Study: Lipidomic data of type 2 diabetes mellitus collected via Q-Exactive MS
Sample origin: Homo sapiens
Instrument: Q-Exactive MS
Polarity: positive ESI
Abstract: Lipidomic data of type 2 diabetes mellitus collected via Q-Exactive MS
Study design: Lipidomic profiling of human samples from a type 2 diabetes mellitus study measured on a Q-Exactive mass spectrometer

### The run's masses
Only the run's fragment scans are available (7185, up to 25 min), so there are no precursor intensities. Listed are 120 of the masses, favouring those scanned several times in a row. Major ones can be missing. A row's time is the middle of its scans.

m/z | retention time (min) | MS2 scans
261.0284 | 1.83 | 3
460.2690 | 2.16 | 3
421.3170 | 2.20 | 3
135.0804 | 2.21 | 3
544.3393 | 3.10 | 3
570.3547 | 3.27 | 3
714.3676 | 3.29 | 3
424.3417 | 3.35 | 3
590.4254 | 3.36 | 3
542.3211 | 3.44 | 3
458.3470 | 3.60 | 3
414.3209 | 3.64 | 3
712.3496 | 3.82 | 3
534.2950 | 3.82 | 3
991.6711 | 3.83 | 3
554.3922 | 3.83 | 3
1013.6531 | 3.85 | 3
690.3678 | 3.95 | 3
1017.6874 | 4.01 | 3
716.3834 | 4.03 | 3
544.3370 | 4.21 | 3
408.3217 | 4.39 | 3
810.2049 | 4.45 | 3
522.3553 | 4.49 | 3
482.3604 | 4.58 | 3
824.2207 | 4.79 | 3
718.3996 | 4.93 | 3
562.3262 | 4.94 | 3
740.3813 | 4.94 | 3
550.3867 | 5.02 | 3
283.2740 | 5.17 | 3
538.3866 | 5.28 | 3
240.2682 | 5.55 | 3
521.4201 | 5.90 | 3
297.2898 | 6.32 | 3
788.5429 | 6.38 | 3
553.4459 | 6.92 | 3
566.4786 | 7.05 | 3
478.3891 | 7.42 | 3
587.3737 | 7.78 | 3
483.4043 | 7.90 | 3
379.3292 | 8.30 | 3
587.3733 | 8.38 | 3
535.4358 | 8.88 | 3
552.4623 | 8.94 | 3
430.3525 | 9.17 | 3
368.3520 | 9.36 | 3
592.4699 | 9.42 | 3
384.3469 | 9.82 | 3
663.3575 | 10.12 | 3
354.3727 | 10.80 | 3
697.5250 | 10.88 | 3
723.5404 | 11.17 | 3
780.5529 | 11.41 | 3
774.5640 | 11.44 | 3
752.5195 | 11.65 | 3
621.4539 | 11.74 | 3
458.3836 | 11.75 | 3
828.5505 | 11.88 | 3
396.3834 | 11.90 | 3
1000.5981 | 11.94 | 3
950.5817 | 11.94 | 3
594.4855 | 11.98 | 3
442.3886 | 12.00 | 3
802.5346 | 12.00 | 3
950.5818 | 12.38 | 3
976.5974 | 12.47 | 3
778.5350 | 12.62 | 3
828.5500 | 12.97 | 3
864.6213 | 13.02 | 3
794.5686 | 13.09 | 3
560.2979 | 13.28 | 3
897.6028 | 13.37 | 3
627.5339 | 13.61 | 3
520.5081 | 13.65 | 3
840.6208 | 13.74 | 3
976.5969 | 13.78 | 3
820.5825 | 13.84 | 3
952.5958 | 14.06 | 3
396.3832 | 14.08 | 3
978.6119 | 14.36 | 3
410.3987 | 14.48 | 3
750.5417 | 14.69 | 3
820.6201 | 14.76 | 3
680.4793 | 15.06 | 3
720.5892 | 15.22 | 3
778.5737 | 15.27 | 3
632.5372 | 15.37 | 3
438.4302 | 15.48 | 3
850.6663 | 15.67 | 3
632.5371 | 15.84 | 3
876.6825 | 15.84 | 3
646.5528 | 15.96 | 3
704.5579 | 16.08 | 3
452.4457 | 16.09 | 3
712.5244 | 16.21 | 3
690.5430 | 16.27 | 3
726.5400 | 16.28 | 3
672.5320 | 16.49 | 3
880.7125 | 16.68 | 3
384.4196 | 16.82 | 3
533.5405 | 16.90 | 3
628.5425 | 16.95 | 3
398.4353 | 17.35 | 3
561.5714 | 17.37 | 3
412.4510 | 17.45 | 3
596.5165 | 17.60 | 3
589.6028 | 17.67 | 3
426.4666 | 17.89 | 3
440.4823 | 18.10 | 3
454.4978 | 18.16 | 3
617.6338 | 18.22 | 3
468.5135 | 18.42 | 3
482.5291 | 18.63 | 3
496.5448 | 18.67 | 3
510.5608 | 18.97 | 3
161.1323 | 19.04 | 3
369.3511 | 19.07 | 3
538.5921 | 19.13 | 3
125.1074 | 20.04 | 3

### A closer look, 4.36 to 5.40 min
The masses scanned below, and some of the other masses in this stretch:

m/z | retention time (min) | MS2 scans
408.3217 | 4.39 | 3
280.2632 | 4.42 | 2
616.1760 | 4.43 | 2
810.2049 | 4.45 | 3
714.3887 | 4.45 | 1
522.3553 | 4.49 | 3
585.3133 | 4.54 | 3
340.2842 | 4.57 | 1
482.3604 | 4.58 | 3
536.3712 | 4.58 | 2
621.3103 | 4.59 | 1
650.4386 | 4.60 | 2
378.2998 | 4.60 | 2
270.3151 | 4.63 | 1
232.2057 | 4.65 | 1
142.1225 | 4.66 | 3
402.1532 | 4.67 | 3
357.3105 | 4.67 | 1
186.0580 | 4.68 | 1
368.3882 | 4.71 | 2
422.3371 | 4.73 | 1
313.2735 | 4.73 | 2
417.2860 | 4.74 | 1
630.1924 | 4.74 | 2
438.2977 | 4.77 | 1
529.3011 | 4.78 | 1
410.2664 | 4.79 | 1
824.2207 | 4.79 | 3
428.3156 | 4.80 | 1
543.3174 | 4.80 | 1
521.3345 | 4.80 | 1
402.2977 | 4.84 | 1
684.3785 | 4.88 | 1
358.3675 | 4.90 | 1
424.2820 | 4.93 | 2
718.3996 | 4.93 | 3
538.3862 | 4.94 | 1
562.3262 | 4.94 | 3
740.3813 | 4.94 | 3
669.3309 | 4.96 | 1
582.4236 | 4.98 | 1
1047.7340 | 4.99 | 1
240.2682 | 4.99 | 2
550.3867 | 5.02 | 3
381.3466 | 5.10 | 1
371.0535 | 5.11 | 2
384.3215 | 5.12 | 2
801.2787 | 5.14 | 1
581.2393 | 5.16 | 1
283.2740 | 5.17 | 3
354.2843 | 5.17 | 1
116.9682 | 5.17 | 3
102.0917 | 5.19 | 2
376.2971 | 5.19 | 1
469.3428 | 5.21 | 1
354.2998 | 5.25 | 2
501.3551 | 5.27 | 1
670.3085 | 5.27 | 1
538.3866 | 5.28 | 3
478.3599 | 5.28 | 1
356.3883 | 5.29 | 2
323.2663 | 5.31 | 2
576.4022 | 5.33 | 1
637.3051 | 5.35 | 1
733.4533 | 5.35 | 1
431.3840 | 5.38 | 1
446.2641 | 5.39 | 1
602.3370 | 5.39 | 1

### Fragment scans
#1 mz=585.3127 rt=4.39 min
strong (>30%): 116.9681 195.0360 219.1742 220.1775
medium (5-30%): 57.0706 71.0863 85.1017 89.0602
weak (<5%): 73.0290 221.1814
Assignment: Fragments with one fitting formula: 89.0602 C4H9O2+, 85.1017 C6H13+.

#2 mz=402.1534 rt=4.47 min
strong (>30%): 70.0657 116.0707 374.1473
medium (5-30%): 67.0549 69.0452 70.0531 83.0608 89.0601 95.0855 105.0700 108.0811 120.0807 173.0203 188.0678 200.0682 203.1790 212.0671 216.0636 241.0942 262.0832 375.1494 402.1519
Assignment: Fragments with one fitting formula: 120.0807 C8H10N+, 116.0707 C5H10NO2+, 108.0811 C7H10N+, 105.0700 C8H9+, 95.0855 C7H11+, 89.0601 C4H9O2+, 83.0608 C4H7N2+, 70.0657 C4H8N+, 69.0452 C3H5N2+. Ranked ion formulas (unconfirmed): C15H25N5O6P+, score 0.11.

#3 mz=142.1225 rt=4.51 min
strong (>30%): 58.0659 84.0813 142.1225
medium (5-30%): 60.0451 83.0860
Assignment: Ion C8H16NO+, likely [M+H]+ of C8H15NO; structure open.
Assigned peaks: 142.1225 precursor; 84.0813 C5H10N+ loss of C3H6O; 83.0860 C6H11+ loss of C2H5NO; 60.0451 C2H6NO+ loss of C6H10; 58.0659 C3H8N+ loss of C5H8O

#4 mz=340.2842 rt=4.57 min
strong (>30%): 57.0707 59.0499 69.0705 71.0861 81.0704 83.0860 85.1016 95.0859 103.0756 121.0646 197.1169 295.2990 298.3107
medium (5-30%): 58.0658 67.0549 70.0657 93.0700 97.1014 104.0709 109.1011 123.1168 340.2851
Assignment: Composition C20H38NO3+; not identified further.
Assigned peaks: 340.2851 precursor; 197.1169 C11H17O3+; 123.1168 C9H15+; 121.0646 C8H9O+; 109.1011 C8H13+; 103.0756 C5H11O2+; 97.1014 C7H13+; 95.0859 C7H11+; 93.0700 C7H9+; 85.1016 C6H13+; 83.0860 C6H11+; 81.0704 C6H9+; 71.0861 C5H11+; 69.0705 C5H9+; 67.0549 C5H7+; 59.0499 C3H7O+; 57.0707 C4H9+

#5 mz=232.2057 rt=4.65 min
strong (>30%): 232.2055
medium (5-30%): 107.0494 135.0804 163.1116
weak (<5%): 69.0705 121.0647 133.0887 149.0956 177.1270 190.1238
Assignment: Fragments with one fitting formula: 69.0705 C5H9+.

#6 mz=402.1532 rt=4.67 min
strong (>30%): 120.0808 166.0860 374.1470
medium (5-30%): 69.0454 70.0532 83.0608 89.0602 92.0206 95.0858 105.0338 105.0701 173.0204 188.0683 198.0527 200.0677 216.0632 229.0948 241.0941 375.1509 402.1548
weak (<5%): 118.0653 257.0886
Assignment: Fragments with one fitting formula: 120.0808 C8H10N+, 105.0701 C8H9+, 95.0858 C7H11+, 89.0602 C4H9O2+, 83.0608 C4H7N2+, 69.0454 C3H5N2+.

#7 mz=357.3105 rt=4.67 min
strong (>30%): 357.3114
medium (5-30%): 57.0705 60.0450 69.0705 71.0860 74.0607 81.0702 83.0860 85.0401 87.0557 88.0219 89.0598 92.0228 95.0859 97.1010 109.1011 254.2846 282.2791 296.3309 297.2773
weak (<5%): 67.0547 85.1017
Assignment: Tentative composition C20H41N2O3+.
Assigned peaks: 357.3114 precursor; 282.2791 C18H36NO+ loss of C2H5NO2; 254.2846 C17H36N+; 109.1011 C8H13+; 97.1010 C7H13+; 95.0859 C7H11+; 87.0557 C3H7N2O+; 85.1017 C6H13+; 85.0401 C3H5N2O+; 83.0860 C6H11+; 81.0702 C6H9+; 74.0607 C3H8NO+; 71.0860 C5H11+; 69.0705 C5H9+; 67.0547 C5H7+; 60.0450 C2H6NO+; 57.0705 C4H9+

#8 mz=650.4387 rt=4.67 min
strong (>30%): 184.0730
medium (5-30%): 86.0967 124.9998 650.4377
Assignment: A weak lead: PC 25:1;O, C33H65NO9P, [M]+.
Assigned peaks: 650.4377 precursor; 184.0730 C5H15NO4P+; 124.9998 C2H6O4P+; 86.0967 C5H12N+

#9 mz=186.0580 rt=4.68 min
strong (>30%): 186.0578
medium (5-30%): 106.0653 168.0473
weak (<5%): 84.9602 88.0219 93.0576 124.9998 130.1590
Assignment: Tentative composition C8H12NO2S+.
Assigned peaks: 186.0578 precursor; 168.0473 C8H10NOS+ loss of H2O; 106.0653 C7H8N+ loss of CH4O2S; 93.0576 C6H7N+•; 88.0219 C3H6NS+ loss of C5H6O2

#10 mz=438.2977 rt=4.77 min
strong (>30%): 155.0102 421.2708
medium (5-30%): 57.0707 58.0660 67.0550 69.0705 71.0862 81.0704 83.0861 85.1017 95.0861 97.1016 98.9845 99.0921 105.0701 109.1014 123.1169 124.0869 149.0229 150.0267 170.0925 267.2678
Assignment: Composition C21H45NO6P+; not identified further.
Candidates for C21H41O6P [M+NH4]+, with the chance of each: CPA(18:0/0:0), CCCCCCCCCCCCCCCCCC(=O)OCC1COP(=O)(O)O1: 0.45; CCCCCCCC=CCCCCCCCCC1OCC(COP(=O)(O)O)O1: 0.03; none of these: 0.52
Assigned peaks: 155.0102 C3H8O5P+; 149.0229 C8H5O3+; 123.1169 C9H15+; 109.1014 C8H13+; 105.0701 C8H9+; 98.9845 H4O4P+; 97.1016 C7H13+; 95.0861 C7H11+; 85.1017 C6H13+; 83.0861 C6H11+; 81.0704 C6H9+; 71.0862 C5H11+; 69.0705 C5H9+; 67.0550 C5H7+; 57.0707 C4H9+

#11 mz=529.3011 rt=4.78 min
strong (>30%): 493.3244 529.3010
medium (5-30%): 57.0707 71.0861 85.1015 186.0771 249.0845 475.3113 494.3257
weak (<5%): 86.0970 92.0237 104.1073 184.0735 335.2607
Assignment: Fragments with one fitting formula: 85.1015 C6H13+, 71.0861 C5H11+.

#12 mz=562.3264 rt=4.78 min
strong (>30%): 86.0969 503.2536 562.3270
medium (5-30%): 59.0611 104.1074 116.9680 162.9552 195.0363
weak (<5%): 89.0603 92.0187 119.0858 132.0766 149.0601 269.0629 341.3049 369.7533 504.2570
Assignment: Probably LPC 18:0, C26H54NO7P, as [M+K]+.
Assigned peaks: 562.3270 precursor; 503.2536 C23H45KO7P+ loss of C3H9N; 341.3049 C21H41O3+; 162.9552 C2H5KO4P+; 149.0601 C9H9O2+; 119.0858 C9H11+; 104.1074 C5H14NO+; 86.0969 C5H12N+

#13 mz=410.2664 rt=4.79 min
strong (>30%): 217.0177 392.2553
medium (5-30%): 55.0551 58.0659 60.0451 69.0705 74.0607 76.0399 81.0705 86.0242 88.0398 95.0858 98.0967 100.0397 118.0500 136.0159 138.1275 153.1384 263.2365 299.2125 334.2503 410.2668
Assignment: Fragments with one fitting formula: 138.1275 C9H16N+, 118.0500 C4H8NO3+, 100.0397 C4H6NO2+, 98.0967 C6H12N+, 95.0858 C7H11+, 88.0398 C3H6NO2+, 86.0242 C3H4NO2+, 81.0705 C6H9+, 76.0399 C2H6NO2+, 74.0607 C3H8NO+, 69.0705 C5H9+.

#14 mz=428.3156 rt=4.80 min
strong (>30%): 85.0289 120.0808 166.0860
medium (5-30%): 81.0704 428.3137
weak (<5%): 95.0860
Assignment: [M+H]+ of FA 18:2 amide of phenylalanine, C27H41NO3; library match, given at the level the spectrum supports.
Assigned peaks: 428.3137 precursor; 166.0860 C9H12NO2+; 120.0808 C8H10N+; 95.0860 C7H11+; 85.0289 C4H5O2+; 81.0704 C6H9+

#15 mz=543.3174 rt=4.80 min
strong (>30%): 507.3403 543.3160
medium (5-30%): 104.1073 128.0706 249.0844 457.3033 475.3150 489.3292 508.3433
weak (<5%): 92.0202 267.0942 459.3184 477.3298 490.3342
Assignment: Fragments with one fitting formula: 128.0706 C6H10NO2+, 104.1073 C5H14NO+.

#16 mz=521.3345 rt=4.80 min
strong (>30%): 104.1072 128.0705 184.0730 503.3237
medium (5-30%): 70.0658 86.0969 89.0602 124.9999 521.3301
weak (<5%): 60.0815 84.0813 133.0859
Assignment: Fragments with one fitting formula: 128.0705 C6H10NO2+, 104.1072 C5H14NO+, 89.0602 C4H9O2+, 86.0969 C5H12N+.

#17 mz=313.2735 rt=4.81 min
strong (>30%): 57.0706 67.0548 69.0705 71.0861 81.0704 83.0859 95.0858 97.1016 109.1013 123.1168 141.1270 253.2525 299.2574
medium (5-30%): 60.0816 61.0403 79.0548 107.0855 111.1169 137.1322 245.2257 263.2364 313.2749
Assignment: Ion C19H37O3+, likely [M+H]+ of C19H36O3; structure open. Likely class: Fatty Acyls.
Assigned peaks: 313.2749 precursor; 253.2525 C17H33O+ loss of C2H4O2; 141.1270 C9H17O+; 137.1322 C10H17+; 123.1168 C9H15+; 111.1169 C8H15+; 109.1013 C8H13+; 107.0855 C8H11+; 97.1016 C7H13+; 95.0858 C7H11+; 83.0859 C6H11+; 81.0704 C6H9+; 79.0548 C6H7+; 71.0861 C5H11+; 69.0705 C5H9+; 67.0548 C5H7+; 57.0706 C4H9+

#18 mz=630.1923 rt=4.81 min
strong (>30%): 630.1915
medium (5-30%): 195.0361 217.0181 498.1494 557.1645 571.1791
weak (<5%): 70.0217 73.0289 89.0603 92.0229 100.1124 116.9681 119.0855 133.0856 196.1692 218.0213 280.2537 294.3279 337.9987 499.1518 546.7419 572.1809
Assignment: Fragments with one fitting formula: 119.0855 C9H11+, 100.1124 C6H14N+, 89.0603 C4H9O2+, 73.0289 C3H5O2+.

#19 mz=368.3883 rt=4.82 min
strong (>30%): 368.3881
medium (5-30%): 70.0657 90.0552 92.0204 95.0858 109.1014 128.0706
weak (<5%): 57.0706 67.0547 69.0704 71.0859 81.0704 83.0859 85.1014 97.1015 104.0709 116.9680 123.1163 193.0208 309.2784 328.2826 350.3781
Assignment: Tentative composition C24H50NO+. This scan alone may not settle the call.
Assigned peaks: 368.3881 precursor; 350.3781 C24H48N+ loss of H2O; 123.1163 C9H15+; 109.1014 C8H13+; 97.1015 C7H13+; 95.0858 C7H11+; 85.1014 C6H13+; 83.0859 C6H11+; 81.0704 C6H9+; 71.0859 C5H11+; 70.0657 C4H8N+; 69.0704 C5H9+; 67.0547 C5H7+; 57.0706 C4H9+

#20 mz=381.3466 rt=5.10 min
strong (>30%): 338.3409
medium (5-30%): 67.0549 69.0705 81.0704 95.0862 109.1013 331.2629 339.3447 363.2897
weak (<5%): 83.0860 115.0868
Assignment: Tentative composition C23H45N2O2+.

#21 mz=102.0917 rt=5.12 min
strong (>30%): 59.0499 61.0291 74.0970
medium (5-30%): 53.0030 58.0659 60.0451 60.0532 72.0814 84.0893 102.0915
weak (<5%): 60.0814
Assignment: Tentative composition C5H12NO+.
Assigned peaks: 102.0915 precursor; 74.0970 C4H12N+ loss of CO; 72.0814 C4H10N+ loss of CH2O; 60.0814 C3H10N+ loss of C2H2O; 60.0451 C2H6NO+ loss of C3H6; 59.0499 C3H7O+ loss of C2H5N; 58.0659 C3H8N+ loss of C2H4O

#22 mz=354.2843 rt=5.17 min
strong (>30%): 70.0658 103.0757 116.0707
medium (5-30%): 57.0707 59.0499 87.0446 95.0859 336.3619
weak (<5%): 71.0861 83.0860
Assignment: Tentative composition C17H40NO6+. Likely class: Organooxygen compounds.
Assigned peaks: 103.0757 C5H11O2+; 95.0859 C7H11+; 87.0446 C4H7O2+; 83.0860 C6H11+; 71.0861 C5H11+; 59.0499 C3H7O+; 57.0707 C4H9+

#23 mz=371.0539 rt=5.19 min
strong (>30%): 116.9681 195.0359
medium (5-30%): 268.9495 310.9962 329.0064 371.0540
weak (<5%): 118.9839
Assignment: Likely metal adduct ion.

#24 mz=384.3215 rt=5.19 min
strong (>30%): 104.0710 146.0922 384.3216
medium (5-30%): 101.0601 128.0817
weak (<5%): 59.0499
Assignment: Ion C21H42N3O3+, likely [M+H]+ of C21H41N3O3; structure open. Likely class: Carboxylic acids and derivatives.
Candidates for C21H41N3O3 [M+H]+, with the chance of each: CCCCCCCCCCCCCCCC(=O)NC(=N)N(C)CC(=O)OC (in silico): 0.15; none of these: 0.85
Assigned peaks: 384.3216 precursor; 146.0922 C5H12N3O2+; 128.0817 C5H10N3O+; 104.0710 C4H10NO2+; 101.0601 C5H9O2+; 59.0499 C3H7O+

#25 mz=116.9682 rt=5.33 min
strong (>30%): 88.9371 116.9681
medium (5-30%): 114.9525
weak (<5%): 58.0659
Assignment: Likely inorganic or metal-containing ion.

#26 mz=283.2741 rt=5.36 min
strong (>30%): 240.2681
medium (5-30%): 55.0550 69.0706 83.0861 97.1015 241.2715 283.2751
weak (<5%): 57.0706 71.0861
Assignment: Ion C17H35N2O+, likely [M+H]+ of C17H34N2O; structure open.

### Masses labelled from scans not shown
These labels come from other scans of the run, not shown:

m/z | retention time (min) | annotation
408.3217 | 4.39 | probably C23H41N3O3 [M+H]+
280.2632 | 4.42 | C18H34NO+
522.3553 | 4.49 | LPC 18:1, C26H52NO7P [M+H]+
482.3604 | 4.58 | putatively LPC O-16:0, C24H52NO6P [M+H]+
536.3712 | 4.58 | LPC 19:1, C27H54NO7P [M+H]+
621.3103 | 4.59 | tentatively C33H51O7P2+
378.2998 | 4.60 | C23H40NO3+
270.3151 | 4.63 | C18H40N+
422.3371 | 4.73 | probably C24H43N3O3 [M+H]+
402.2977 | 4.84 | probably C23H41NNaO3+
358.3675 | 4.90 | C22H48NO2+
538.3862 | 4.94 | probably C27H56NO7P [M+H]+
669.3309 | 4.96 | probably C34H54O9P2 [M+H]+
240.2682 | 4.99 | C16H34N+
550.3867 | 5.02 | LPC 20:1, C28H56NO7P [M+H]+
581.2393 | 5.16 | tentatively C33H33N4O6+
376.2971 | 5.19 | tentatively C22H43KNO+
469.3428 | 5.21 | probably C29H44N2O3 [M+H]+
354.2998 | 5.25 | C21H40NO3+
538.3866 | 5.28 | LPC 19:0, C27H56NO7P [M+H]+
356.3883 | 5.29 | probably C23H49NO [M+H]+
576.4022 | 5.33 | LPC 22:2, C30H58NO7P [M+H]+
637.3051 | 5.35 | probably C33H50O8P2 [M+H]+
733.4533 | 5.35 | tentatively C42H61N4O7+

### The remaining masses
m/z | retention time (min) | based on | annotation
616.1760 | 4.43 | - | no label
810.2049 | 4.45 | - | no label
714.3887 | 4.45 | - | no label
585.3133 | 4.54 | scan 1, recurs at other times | no label (perhaps background, or a peak's tail)
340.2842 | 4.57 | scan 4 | C20H38NO3+
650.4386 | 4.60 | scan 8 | tentatively PC 25:1;O, C33H65NO9P [M]+
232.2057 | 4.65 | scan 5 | no label
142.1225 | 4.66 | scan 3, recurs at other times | probably C8H15NO [M+H]+ (perhaps background, or a peak's tail)
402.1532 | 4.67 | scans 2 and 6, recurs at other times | no label (perhaps background, or a peak's tail)
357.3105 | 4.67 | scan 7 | tentatively C20H41N2O3+
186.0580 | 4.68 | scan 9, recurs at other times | tentatively C8H12NO2S+ (perhaps background, or a peak's tail)
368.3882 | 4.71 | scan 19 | tentatively C24H50NO+
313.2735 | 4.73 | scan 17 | probably C19H36O3 [M+H]+
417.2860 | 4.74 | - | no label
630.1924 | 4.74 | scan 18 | no label
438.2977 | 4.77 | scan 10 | C21H45NO6P+
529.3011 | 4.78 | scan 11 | no label
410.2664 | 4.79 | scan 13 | no label
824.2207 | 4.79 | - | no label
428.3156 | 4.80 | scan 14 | putatively FA 18:2 amide of phenylalanine, C27H41NO3 [M+H]+
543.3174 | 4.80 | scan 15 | no label
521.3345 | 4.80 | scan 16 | no label
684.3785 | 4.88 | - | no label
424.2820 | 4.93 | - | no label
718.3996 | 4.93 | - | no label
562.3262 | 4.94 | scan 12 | likely LPC 18:0, C26H54NO7P [M+K]+
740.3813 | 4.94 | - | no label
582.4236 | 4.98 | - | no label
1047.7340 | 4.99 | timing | probably [2M+H]+ of the molecule that gives 562.3262 (likely LPC 18:0)
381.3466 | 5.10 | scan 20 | tentatively C23H45N2O2+
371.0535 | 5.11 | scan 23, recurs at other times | probably a metal adduct ion (perhaps background, or a peak's tail)
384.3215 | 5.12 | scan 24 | probably C21H41N3O3 [M+H]+
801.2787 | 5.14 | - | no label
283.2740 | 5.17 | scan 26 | probably C17H34N2O [M+H]+
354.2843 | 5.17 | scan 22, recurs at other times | tentatively C17H40NO6+ (perhaps background, or a peak's tail)
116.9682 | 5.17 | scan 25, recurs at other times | probably an inorganic or metal-containing ion (perhaps background, or a peak's tail)
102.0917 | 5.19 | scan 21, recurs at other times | tentatively C5H12NO+ (perhaps background, or a peak's tail)
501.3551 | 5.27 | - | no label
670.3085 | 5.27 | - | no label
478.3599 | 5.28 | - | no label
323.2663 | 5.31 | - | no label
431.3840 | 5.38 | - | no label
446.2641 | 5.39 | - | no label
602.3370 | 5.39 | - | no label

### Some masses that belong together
- At 4.94 min, 2 masses probably come from one molecule, likely LPC 18:0 (C26H54NO7P): 562.3262 [M+K]+ and 1047.7340 [2M+H]+.